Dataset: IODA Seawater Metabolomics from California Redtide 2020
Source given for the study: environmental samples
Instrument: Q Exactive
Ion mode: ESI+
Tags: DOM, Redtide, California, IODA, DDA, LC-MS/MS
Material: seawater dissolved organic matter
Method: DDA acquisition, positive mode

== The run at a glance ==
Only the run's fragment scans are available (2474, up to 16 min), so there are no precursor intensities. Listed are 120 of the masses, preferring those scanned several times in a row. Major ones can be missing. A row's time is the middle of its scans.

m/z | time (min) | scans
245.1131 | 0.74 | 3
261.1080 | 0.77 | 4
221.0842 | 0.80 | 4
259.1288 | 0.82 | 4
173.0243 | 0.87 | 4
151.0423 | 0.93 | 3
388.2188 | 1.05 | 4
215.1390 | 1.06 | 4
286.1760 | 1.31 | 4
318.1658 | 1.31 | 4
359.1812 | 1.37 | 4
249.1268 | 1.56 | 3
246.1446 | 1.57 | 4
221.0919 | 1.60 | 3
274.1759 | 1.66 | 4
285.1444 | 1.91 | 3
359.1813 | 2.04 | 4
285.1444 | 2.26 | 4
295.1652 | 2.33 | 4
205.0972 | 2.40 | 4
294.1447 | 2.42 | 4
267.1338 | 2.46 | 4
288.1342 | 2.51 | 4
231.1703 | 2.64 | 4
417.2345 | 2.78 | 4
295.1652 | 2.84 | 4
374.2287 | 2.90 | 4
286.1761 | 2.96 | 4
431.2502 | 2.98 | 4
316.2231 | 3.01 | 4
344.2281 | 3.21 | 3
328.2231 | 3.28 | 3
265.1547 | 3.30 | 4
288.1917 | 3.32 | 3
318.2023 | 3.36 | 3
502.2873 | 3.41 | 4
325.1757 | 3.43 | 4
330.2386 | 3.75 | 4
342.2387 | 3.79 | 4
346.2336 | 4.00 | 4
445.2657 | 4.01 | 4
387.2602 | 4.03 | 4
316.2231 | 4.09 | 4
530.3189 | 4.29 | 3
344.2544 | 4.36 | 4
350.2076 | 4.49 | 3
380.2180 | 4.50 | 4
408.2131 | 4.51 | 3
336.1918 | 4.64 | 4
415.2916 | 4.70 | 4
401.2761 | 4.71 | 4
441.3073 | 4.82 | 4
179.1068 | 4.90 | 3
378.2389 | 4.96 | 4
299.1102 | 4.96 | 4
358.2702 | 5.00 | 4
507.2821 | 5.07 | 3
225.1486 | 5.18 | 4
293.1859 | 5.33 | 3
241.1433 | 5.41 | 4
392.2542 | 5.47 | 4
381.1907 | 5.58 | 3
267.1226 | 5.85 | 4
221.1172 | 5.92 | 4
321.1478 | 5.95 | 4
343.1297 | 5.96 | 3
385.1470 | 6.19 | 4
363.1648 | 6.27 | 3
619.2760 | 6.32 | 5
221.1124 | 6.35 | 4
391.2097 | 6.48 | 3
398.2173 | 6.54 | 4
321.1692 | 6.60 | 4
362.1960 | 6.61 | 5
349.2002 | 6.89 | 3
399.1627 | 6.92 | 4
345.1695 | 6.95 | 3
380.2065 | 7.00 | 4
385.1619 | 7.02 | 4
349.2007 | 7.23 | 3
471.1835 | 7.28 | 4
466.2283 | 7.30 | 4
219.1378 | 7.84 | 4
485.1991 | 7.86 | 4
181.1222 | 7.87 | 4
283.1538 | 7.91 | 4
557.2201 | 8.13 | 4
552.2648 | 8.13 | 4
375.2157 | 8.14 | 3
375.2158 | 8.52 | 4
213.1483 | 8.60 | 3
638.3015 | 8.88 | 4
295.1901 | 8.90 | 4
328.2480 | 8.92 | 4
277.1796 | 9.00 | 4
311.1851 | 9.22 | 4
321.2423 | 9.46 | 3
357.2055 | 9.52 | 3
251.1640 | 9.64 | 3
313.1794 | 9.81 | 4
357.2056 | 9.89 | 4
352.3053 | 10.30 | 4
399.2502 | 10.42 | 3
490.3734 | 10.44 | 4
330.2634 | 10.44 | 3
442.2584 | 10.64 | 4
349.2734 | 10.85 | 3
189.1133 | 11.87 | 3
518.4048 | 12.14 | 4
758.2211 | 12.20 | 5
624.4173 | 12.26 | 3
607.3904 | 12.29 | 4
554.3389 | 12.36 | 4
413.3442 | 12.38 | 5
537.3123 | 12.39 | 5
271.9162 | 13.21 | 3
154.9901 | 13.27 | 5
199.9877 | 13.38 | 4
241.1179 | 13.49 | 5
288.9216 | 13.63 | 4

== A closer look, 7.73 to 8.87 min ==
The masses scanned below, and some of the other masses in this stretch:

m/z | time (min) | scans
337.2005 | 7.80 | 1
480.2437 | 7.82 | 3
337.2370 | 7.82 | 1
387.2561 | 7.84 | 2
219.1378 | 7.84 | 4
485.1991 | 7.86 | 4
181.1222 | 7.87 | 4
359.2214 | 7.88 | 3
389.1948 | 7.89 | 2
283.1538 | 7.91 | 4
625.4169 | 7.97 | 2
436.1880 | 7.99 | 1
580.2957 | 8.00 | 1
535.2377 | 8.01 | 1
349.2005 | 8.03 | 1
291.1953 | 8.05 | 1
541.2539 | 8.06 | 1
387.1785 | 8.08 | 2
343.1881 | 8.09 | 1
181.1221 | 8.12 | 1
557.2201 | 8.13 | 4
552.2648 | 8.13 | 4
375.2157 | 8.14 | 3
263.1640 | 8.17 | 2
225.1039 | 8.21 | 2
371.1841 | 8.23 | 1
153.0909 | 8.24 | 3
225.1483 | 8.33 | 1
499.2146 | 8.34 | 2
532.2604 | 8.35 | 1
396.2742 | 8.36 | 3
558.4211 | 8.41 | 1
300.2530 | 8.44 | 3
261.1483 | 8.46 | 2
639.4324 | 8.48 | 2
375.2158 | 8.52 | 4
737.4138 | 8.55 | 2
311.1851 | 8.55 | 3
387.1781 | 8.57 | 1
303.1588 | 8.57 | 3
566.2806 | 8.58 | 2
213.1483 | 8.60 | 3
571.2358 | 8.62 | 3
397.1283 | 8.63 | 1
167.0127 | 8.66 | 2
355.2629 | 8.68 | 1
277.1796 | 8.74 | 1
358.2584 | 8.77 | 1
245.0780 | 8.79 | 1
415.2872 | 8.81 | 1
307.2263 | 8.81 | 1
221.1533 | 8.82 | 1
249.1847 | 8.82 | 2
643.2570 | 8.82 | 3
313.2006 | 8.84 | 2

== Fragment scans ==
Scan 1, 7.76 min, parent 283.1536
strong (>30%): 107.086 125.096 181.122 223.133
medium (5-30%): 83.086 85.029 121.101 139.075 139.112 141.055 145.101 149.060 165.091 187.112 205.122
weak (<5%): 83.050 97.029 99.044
Ion C15H23O5+, likely [M+H]+ of C15H22O5; structure open. (p = 0.89).
Fragment ions:
83.086 C6H11+
85.029 C4H5O2+
107.086 C8H11+
121.101 C9H13+
125.096 C8H13O+
139.075 C8H11O2+
139.112 C9H15O+
141.055 C7H9O3+
145.101 C11H13+
149.060 C9H9O2+
165.091 C10H13O2+
181.122 C11H17O2+
187.112 C13H15O+
205.122 C13H17O2+
223.133 C13H19O3+

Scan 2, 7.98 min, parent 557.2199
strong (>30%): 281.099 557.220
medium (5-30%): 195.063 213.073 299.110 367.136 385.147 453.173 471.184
[M+Na]+ of C24H38O13, probably CC(O)CC(=O)OC(C)CC(=O)OC(C)CC(=O)OC(C)CC(=O)OC(C)CC(=O)OC(C)CC(=O)O. (p = 0.79). Likely class: Carboxylic acids and derivatives.
Candidates for C24H38O13 [M+Na]+, with the chance of each:
CC(O)CC(=O)OC(C)CC(=O)OC(C)CC(=O)OC(C)CC(=O)OC(C)CC(=O)OC(C)CC(=O)O 79%
something else 21%
Fragment ions:
195.063 C8H12NaO4+
213.073 C8H14NaO5+
281.099 C12H18NaO6+
299.110 C12H20NaO7+
367.136 C16H24NaO8+
385.147 C16H26NaO9+
453.173 C20H30NaO10+
471.184 C20H32NaO11+
557.220 C24H38NaO13+ precursor

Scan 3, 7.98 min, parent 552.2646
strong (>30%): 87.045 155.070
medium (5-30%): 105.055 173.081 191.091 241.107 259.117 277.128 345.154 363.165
Elutes with scan 2, and the two masses fit one molecule, C24H38O13, as [M+Na]+ there and [M+NH4]+ here. [M+NH4]+ of C24H38O13, probably CC(O)CC(=O)OC(C)CC(=O)OC(C)CC(=O)OC(C)CC(=O)OC(C)CC(=O)OC(C)CC(=O)O. (p = 0.76).
Candidates for C24H38O13 [M+NH4]+, with the chance of each:
CC(O)CC(=O)OC(C)CC(=O)OC(C)CC(=O)OC(C)CC(=O)OC(C)CC(=O)OC(C)CC(=O)O 76%
something else 24%
Fragment ions:
87.045 C4H7O2+
105.055 C4H9O3+
155.070 C8H11O3+
173.081 C8H13O4+
191.091 C8H15O5+
241.107 C12H17O5+
259.117 C12H19O6+
277.128 C12H21O7+
345.154 C16H25O8+
363.165 C16H27O9+

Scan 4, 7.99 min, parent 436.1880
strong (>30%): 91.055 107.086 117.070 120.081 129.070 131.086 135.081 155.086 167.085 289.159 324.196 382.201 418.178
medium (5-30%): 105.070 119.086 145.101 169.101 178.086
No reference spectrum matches. No formula scored well. Precursor loses H2O to 418.178. Low-mass fragments fit 169.101 C13H13+, 155.086 C12H11+, 145.101 C11H13+, 135.081 C9H11O+, 131.086 C10H11+, 129.070 C10H9+, 120.081 C8H10N+, 119.086 C9H11+, 117.070 C9H9+, 107.086 C8H11+, 105.070 C8H9+, 91.055 C7H7+. Possible markers: 120.081 (phenylalanine immonium), 91.055 (benzyl or tropylium).

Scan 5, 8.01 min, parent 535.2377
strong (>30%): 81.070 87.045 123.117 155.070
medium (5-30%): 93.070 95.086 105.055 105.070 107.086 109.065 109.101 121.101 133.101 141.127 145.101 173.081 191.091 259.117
[M+H]+ of C24H38O13, probably CC(O)CC(=O)OC(C)CC(=O)OC(C)CC(=O)OC(C)CC(=O)OC(C)CC(=O)OC(C)CC(=O)O. (p = 0.71). Likely class: Carboxylic acids and derivatives.
Candidates for C24H38O13 [M+H]+, with the chance of each:
CC(O)CC(=O)OC(C)CC(=O)OC(C)CC(=O)OC(C)CC(=O)OC(C)CC(=O)OC(C)CC(=O)O 71%
something else 29%
Fragment ions:
81.070 C6H9+
87.045 C4H7O2+
93.070 C7H9+
95.086 C7H11+
105.055 C4H9O3+
105.070 C8H9+
107.086 C8H11+
109.065 C7H9O+
109.101 C8H13+
121.101 C9H13+
123.117 C9H15+
133.101 C10H13+
141.127 C9H17O+
145.101 C11H13+
155.070 C8H11O3+
173.081 C8H13O4+
191.091 C8H15O5+

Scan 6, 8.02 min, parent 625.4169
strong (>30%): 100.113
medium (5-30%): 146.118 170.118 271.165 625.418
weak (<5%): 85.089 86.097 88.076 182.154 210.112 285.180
Ion formula probably C32H57N4O8+. (p = 0.72).
Fragment ions:
100.113 C6H14N+
146.118 C7H16NO2+
170.118 C9H16NO2+
182.154 C11H20NO+
210.112 C11H16NO3+
271.165 C13H23N2O4+
625.418 C32H57N4O8+ precursor

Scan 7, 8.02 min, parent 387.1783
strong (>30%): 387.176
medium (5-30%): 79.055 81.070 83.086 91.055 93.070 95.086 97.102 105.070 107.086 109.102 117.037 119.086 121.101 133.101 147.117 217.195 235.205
Ion formula probably C20H28NaO6+. A better scan would help confirm this. (p = 0.52).
Fragment ions:
79.055 C6H7+
81.070 C6H9+
83.086 C6H11+
91.055 C7H7+
93.070 C7H9+
95.086 C7H11+
97.102 C7H13+
105.070 C8H9+
107.086 C8H11+
109.102 C8H13+
119.086 C9H11+
121.101 C9H13+
133.101 C10H13+
147.117 C11H15+
217.195 C16H25+
235.205 C16H27O+
387.176 C20H28NaO6+ precursor

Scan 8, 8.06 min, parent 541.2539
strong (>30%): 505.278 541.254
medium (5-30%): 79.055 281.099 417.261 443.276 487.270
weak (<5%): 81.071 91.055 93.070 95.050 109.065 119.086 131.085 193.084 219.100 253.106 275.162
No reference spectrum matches. No formula scored well. Precursor loses HCl to 505.278. Low-mass fragments fit 131.085 C10H11+, 119.086 C9H11+, 109.065 C7H9O+, 95.050 C6H7O+, 93.070 C7H9+, 91.055 C7H7+.

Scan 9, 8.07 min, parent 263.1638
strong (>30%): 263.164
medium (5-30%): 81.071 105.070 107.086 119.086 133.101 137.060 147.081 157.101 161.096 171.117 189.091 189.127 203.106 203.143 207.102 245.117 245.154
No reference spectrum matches. No formula scored well. Precursor loses H2O to 245.154, C4H8 to 207.102, C2H4O2 to 203.143. Low-mass fragments fit 171.117 C13H15+, 157.101 C12H13+, 133.101 C10H13+, 119.086 C9H11+, 107.086 C8H11+, 105.070 C8H9+, 81.071 C6H9+.

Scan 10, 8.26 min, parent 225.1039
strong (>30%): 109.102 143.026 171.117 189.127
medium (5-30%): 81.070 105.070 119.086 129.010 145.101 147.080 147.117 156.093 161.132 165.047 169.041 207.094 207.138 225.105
Ion C13H18ClO+, likely [M+H]+ of C13H17ClO; structure open. (p = 0.79).
Fragment ions:
81.070 C6H9+
105.070 C8H9+
109.102 C8H13+
119.086 C9H11+
129.010 C6H6ClO+
143.026 C7H8ClO+
145.101 C11H13+
147.080 C10H11O+
147.117 C11H15+
161.132 C12H17+
165.047 C10H10Cl+
169.041 C9H10ClO+
171.117 C13H15+
189.127 C13H17O+
207.094 C13H16Cl+
225.105 C13H18ClO+ precursor

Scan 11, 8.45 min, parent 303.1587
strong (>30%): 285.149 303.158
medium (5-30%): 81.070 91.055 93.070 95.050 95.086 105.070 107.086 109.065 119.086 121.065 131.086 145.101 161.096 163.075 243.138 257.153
Composition C18H23O4+; not identified further. (p = 0.99).
Fragment ions:
81.070 C6H9+
91.055 C7H7+
93.070 C7H9+
95.050 C6H7O+
95.086 C7H11+
105.070 C8H9+
107.086 C8H11+
109.065 C7H9O+
119.086 C9H11+
121.065 C8H9O+
131.086 C10H11+
145.101 C11H13+
161.096 C11H13O+
163.075 C10H11O2+
243.138 C16H19O2+
257.153 C17H21O2+
285.149 C18H21O3+
303.158 C18H23O4+ precursor

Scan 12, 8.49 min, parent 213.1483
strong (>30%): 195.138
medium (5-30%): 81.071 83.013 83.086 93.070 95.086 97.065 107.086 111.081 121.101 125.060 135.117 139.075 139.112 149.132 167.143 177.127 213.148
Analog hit: 3-hydroxylauric acid | CCCCCCCCCC(O)CC(=O)O | [M+H-H2O]+ | delta +13.9793 | +O -H2. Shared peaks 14, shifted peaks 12. That gives C12H21O3+. The formula is firmer than the structure.
Fragment ions:
81.071 C6H9+
83.086 C6H11+
93.070 C7H9+
95.086 C7H11+
97.065 C6H9O+
107.086 C8H11+
111.081 C7H11O+
121.101 C9H13+
125.060 C7H9O2+
135.117 C10H15+
139.075 C8H11O2+
139.112 C9H15O+
177.127 C12H17O+
195.138 C12H19O2+
213.148 C12H21O3+ precursor

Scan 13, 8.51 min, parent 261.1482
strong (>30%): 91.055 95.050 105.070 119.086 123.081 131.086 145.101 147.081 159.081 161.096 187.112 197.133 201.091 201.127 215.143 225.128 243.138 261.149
Composition C16H21O3+; not identified further. (p = 1.00).
Fragment ions:
91.055 C7H7+
95.050 C6H7O+
105.070 C8H9+
119.086 C9H11+
123.081 C8H11O+
131.086 C10H11+
145.101 C11H13+
147.081 C10H11O+
159.081 C11H11O+
161.096 C11H13O+
187.112 C13H15O+
197.133 C15H17+
201.091 C13H13O2+
201.127 C14H17O+
215.143 C15H19O+
225.128 C16H17O+
243.138 C16H19O2+
261.149 C16H21O3+ precursor

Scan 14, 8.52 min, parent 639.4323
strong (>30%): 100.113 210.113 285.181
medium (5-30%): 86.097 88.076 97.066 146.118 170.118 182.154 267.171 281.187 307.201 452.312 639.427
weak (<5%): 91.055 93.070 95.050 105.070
Ion C33H59N4O8+, likely [M+H]+ of C33H58N4O8; structure open. (p = 0.89). Likely class: Peptidomimetics.
Fragment ions:
86.097 C5H12N+
88.076 C4H10NO+
91.055 C7H7+
93.070 C7H9+
95.050 C6H7O+
97.066 C6H9O+
100.113 C6H14N+
105.070 C8H9+
146.118 C7H16NO2+
170.118 C9H16NO2+
182.154 C11H20NO+
210.113 C11H16NO3+
267.171 C14H23N2O3+
281.187 C15H25N2O3+
285.181 C14H25N2O4+
452.312 C24H42N3O5+
639.427 C33H59N4O8+ precursor

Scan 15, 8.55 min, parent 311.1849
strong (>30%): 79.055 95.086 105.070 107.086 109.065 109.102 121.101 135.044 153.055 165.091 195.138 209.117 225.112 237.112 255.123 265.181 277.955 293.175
Composition C17H27O5+; not identified further. (p = 0.96).
Fragment ions:
79.055 C6H7+
95.086 C7H11+
105.070 C8H9+
107.086 C8H11+
109.065 C7H9O+
109.102 C8H13+
121.101 C9H13+
135.044 C8H7O2+
153.055 C8H9O3+
165.091 C10H13O2+
195.138 C12H19O2+
209.117 C12H17O3+
225.112 C12H17O4+
237.112 C13H17O4+
255.123 C13H19O5+
265.181 C16H25O3+
293.175 C17H25O4+

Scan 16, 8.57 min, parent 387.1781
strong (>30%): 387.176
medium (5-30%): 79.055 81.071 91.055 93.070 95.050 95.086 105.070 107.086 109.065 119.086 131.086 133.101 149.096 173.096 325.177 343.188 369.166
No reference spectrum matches. Ranked ion formulas (unconfirmed): C15H32O9P+ 0.59; C20H28NaO6+ 0.10. If right, neutral C15H31O9P, [M+H]+. Assuming C15H32O9P+: fragment formulas: 343.188 C14H32O7P+, 325.177 C14H30O6P+, 173.096 C12H13O+, 149.096 C10H13O+, 133.101 C10H13+, 131.086 C10H11+, 119.086 C9H11+, 109.065 C7H9O+, 107.086 C8H11+, 105.070 C8H9+, 95.086 C7H11+, 95.050 C6H7O+, 93.070 C7H9+, 91.055 C7H7+, 81.071 C6H9+, 79.055 C6H7+. Precursor loses CO2 to 343.188.

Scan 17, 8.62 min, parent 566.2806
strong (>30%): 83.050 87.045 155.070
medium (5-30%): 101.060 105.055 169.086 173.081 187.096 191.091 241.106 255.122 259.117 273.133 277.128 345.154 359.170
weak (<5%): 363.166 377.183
Ion C25H44NO13+, likely [M+NH4]+ of C25H40O13; structure open. (p = 1.00). Likely class: Carboxylic acids and derivatives.
Fragment ions:
83.050 C5H7O+
87.045 C4H7O2+
101.060 C5H9O2+
105.055 C4H9O3+
155.070 C8H11O3+
169.086 C9H13O3+
173.081 C8H13O4+
187.096 C9H15O4+
191.091 C8H15O5+
241.106 C12H17O5+
255.122 C13H19O5+
259.117 C12H19O6+
273.133 C13H21O6+
277.128 C12H21O7+
345.154 C16H25O8+
359.170 C17H27O8+
363.166 C16H27O9+

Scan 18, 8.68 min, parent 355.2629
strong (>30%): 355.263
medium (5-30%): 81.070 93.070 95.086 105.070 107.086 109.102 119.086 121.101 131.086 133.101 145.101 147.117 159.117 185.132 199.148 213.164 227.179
Composition C24H35O2+; not identified further. (p = 1.00). Likely class: Steroids and steroid derivatives.
Fragment ions:
81.070 C6H9+
93.070 C7H9+
95.086 C7H11+
105.070 C8H9+
107.086 C8H11+
109.102 C8H13+
119.086 C9H11+
121.101 C9H13+
131.086 C10H11+
133.101 C10H13+
145.101 C11H13+
147.117 C11H15+
159.117 C12H15+
185.132 C14H17+
199.148 C15H19+
213.164 C16H21+
227.179 C17H23+
355.263 C24H35O2+ precursor

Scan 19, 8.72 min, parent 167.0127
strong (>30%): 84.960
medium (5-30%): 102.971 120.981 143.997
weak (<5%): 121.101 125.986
Likely inorganic or metal-containing ion. (p = 0.80)

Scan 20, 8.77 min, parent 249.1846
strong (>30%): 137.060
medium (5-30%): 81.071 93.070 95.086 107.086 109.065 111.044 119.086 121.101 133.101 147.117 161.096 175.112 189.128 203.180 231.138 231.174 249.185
Composition C16H25O2+; not identified further. (p = 0.99).
Fragment ions:
81.071 C6H9+
93.070 C7H9+
95.086 C7H11+
107.086 C8H11+
109.065 C7H9O+
111.044 C6H7O2+
119.086 C9H11+
121.101 C9H13+
133.101 C10H13+
137.060 C8H9O2+
147.117 C11H15+
161.096 C11H13O+
175.112 C12H15O+
189.128 C13H17O+
203.180 C15H23+
231.174 C16H23O+
249.185 C16H25O2+ precursor

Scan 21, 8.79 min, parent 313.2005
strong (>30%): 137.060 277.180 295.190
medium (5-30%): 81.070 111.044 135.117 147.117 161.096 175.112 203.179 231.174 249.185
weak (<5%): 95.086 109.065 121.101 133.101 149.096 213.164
Composition C17H29O5+; not identified further. (p = 0.99).
Fragment ions:
81.070 C6H9+
95.086 C7H11+
111.044 C6H7O2+
121.101 C9H13+
135.117 C10H15+
137.060 C8H9O2+
147.117 C11H15+
149.096 C10H13O+
161.096 C11H13O+
203.179 C15H23+
213.164 C16H21+
231.174 C16H23O+
249.185 C16H25O2+
277.180 C17H25O3+
295.190 C17H27O4+

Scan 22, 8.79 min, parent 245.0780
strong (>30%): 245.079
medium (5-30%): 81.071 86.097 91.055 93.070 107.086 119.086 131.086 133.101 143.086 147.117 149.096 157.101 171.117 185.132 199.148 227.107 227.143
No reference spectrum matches. No formula scored well. Low-mass fragments fit 149.096 C10H13O+, 143.086 C11H11+, 133.101 C10H13+, 131.086 C10H11+, 119.086 C9H11+, 107.086 C8H11+, 93.070 C7H9+, 91.055 C7H7+, 86.097 C5H12N+. Possible markers: 91.055 (benzyl or tropylium), 86.097 (leucine or isoleucine immonium).

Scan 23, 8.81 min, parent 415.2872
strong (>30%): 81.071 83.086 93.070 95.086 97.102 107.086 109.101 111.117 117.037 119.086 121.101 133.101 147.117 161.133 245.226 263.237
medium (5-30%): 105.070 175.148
Ion formula probably C23H43O4S+. (p = 0.60).
Fragment ions:
81.071 C6H9+
83.086 C6H11+
93.070 C7H9+
95.086 C7H11+
97.102 C7H13+
105.070 C8H9+
107.086 C8H11+
109.101 C8H13+
111.117 C8H15+
117.037 C5H9OS+
119.086 C9H11+
121.101 C9H13+
133.101 C10H13+
147.117 C11H15+
161.133 C12H17+
175.148 C13H19+
245.226 C18H29+
263.237 C18H31O+

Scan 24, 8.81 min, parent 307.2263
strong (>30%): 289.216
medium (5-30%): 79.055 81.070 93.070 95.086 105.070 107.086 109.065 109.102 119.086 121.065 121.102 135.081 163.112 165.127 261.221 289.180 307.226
Composition C19H31O3+; not identified further. (p = 1.00).
Fragment ions:
79.055 C6H7+
81.070 C6H9+
93.070 C7H9+
95.086 C7H11+
105.070 C8H9+
107.086 C8H11+
109.065 C7H9O+
109.102 C8H13+
119.086 C9H11+
121.065 C8H9O+
121.102 C9H13+
135.081 C9H11O+
163.112 C11H15O+
165.127 C11H17O+
261.221 C18H29O+
289.216 C19H29O2+
307.226 C19H31O3+ precursor

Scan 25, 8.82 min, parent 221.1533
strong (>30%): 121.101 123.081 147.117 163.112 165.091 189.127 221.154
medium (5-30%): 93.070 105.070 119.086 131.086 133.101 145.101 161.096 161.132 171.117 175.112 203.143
Composition C14H21O2+; not identified further. (p = 1.00).
Fragment ions:
93.070 C7H9+
105.070 C8H9+
119.086 C9H11+
121.101 C9H13+
123.081 C8H11O+
131.086 C10H11+
133.101 C10H13+
145.101 C11H13+
147.117 C11H15+
161.096 C11H13O+
161.132 C12H17+
163.112 C11H15O+
165.091 C10H13O2+
171.117 C13H15+
175.112 C12H15O+
189.127 C13H17O+
203.143 C14H19O+
221.154 C14H21O2+ precursor

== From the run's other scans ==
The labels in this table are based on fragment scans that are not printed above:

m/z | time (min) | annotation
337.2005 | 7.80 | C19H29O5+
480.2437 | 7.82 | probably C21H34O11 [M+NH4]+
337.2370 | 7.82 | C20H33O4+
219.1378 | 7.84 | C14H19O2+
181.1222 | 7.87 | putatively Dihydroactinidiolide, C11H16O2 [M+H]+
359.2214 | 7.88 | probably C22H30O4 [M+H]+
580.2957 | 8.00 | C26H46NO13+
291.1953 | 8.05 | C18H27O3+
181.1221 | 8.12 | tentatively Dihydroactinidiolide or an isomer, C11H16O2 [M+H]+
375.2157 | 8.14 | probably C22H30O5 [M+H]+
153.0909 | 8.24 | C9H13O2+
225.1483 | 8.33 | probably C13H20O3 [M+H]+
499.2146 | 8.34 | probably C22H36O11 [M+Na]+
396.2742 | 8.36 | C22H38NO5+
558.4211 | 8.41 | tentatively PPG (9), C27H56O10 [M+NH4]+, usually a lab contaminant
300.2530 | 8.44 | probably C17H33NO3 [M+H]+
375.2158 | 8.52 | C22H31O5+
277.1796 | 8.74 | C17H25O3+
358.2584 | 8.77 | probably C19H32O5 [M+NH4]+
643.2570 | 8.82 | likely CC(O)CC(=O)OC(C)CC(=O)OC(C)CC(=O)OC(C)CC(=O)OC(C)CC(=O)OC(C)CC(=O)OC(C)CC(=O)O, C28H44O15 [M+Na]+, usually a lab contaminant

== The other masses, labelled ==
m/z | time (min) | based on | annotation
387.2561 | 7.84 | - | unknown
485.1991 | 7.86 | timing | probably [M+Na]+ of the molecule that gives 480.2437 (C21H34O11)
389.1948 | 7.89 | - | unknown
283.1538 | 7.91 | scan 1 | probably C15H22O5 [M+H]+
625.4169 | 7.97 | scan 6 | tentatively C32H57N4O8+
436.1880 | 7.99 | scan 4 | unknown
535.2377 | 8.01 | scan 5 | likely CC(O)CC(=O)OC(C)CC(=O)OC(C)CC(=O)OC(C)CC(=O)OC(C)CC(=O)OC(C)CC(=O)O, C24H38O13 [M+H]+, usually a lab contaminant
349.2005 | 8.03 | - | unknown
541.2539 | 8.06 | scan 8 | unknown
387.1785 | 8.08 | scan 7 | tentatively C20H28NaO6+
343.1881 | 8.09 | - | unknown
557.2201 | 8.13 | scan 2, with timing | probably [M+Na]+ of the molecule that gives 552.2648 (C24H38O13), usually a lab contaminant
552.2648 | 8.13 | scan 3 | likely CC(O)CC(=O)OC(C)CC(=O)OC(C)CC(=O)OC(C)CC(=O)OC(C)CC(=O)OC(C)CC(=O)O, C24H38O13 [M+NH4]+, usually a lab contaminant
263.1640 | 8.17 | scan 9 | unknown
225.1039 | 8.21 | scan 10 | probably C13H17ClO [M+H]+
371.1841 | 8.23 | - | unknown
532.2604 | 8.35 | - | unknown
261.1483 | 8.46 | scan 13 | C16H21O3+
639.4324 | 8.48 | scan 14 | probably C33H58N4O8 [M+H]+
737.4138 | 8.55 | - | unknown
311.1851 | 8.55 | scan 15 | C17H27O5+
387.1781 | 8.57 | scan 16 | unknown
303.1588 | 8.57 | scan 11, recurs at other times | C18H23O4+ (perhaps background, or a peak's tail)
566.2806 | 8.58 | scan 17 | probably C25H40O13 [M+NH4]+
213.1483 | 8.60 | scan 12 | C12H21O3+
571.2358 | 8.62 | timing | probably [M+Na]+ of the molecule that gives 566.2806 (C25H40O13)
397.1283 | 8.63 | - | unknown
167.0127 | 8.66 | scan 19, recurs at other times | probably an inorganic or metal-containing ion (perhaps background, or a peak's tail)
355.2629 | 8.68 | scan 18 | C24H35O2+
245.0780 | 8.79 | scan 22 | unknown
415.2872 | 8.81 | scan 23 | tentatively C23H43O4S+
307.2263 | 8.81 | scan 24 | C19H31O3+
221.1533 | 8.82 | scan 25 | C14H21O2+
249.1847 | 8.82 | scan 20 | C16H25O2+
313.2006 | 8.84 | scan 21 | C17H29O5+

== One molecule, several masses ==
- At 7.82 min, 2 masses probably come from one molecule, C21H34O11: 480.2437 [M+NH4]+ and 485.1991 [M+Na]+.
- At 8.13 min, 2 masses probably come from one molecule, likely CC(O)CC(=O)OC(C)CC(=O)OC(C)CC(=O)OC(C)CC(=O)OC(C)CC(=O)OC(C)CC(=O)O (C24H38O13), usually a lab contaminant: 552.2648 [M+NH4]+ and 557.2201 [M+Na]+.
- At 8.58 min, 2 masses probably come from one molecule, C25H40O13: 566.2806 [M+NH4]+ and 571.2358 [M+Na]+.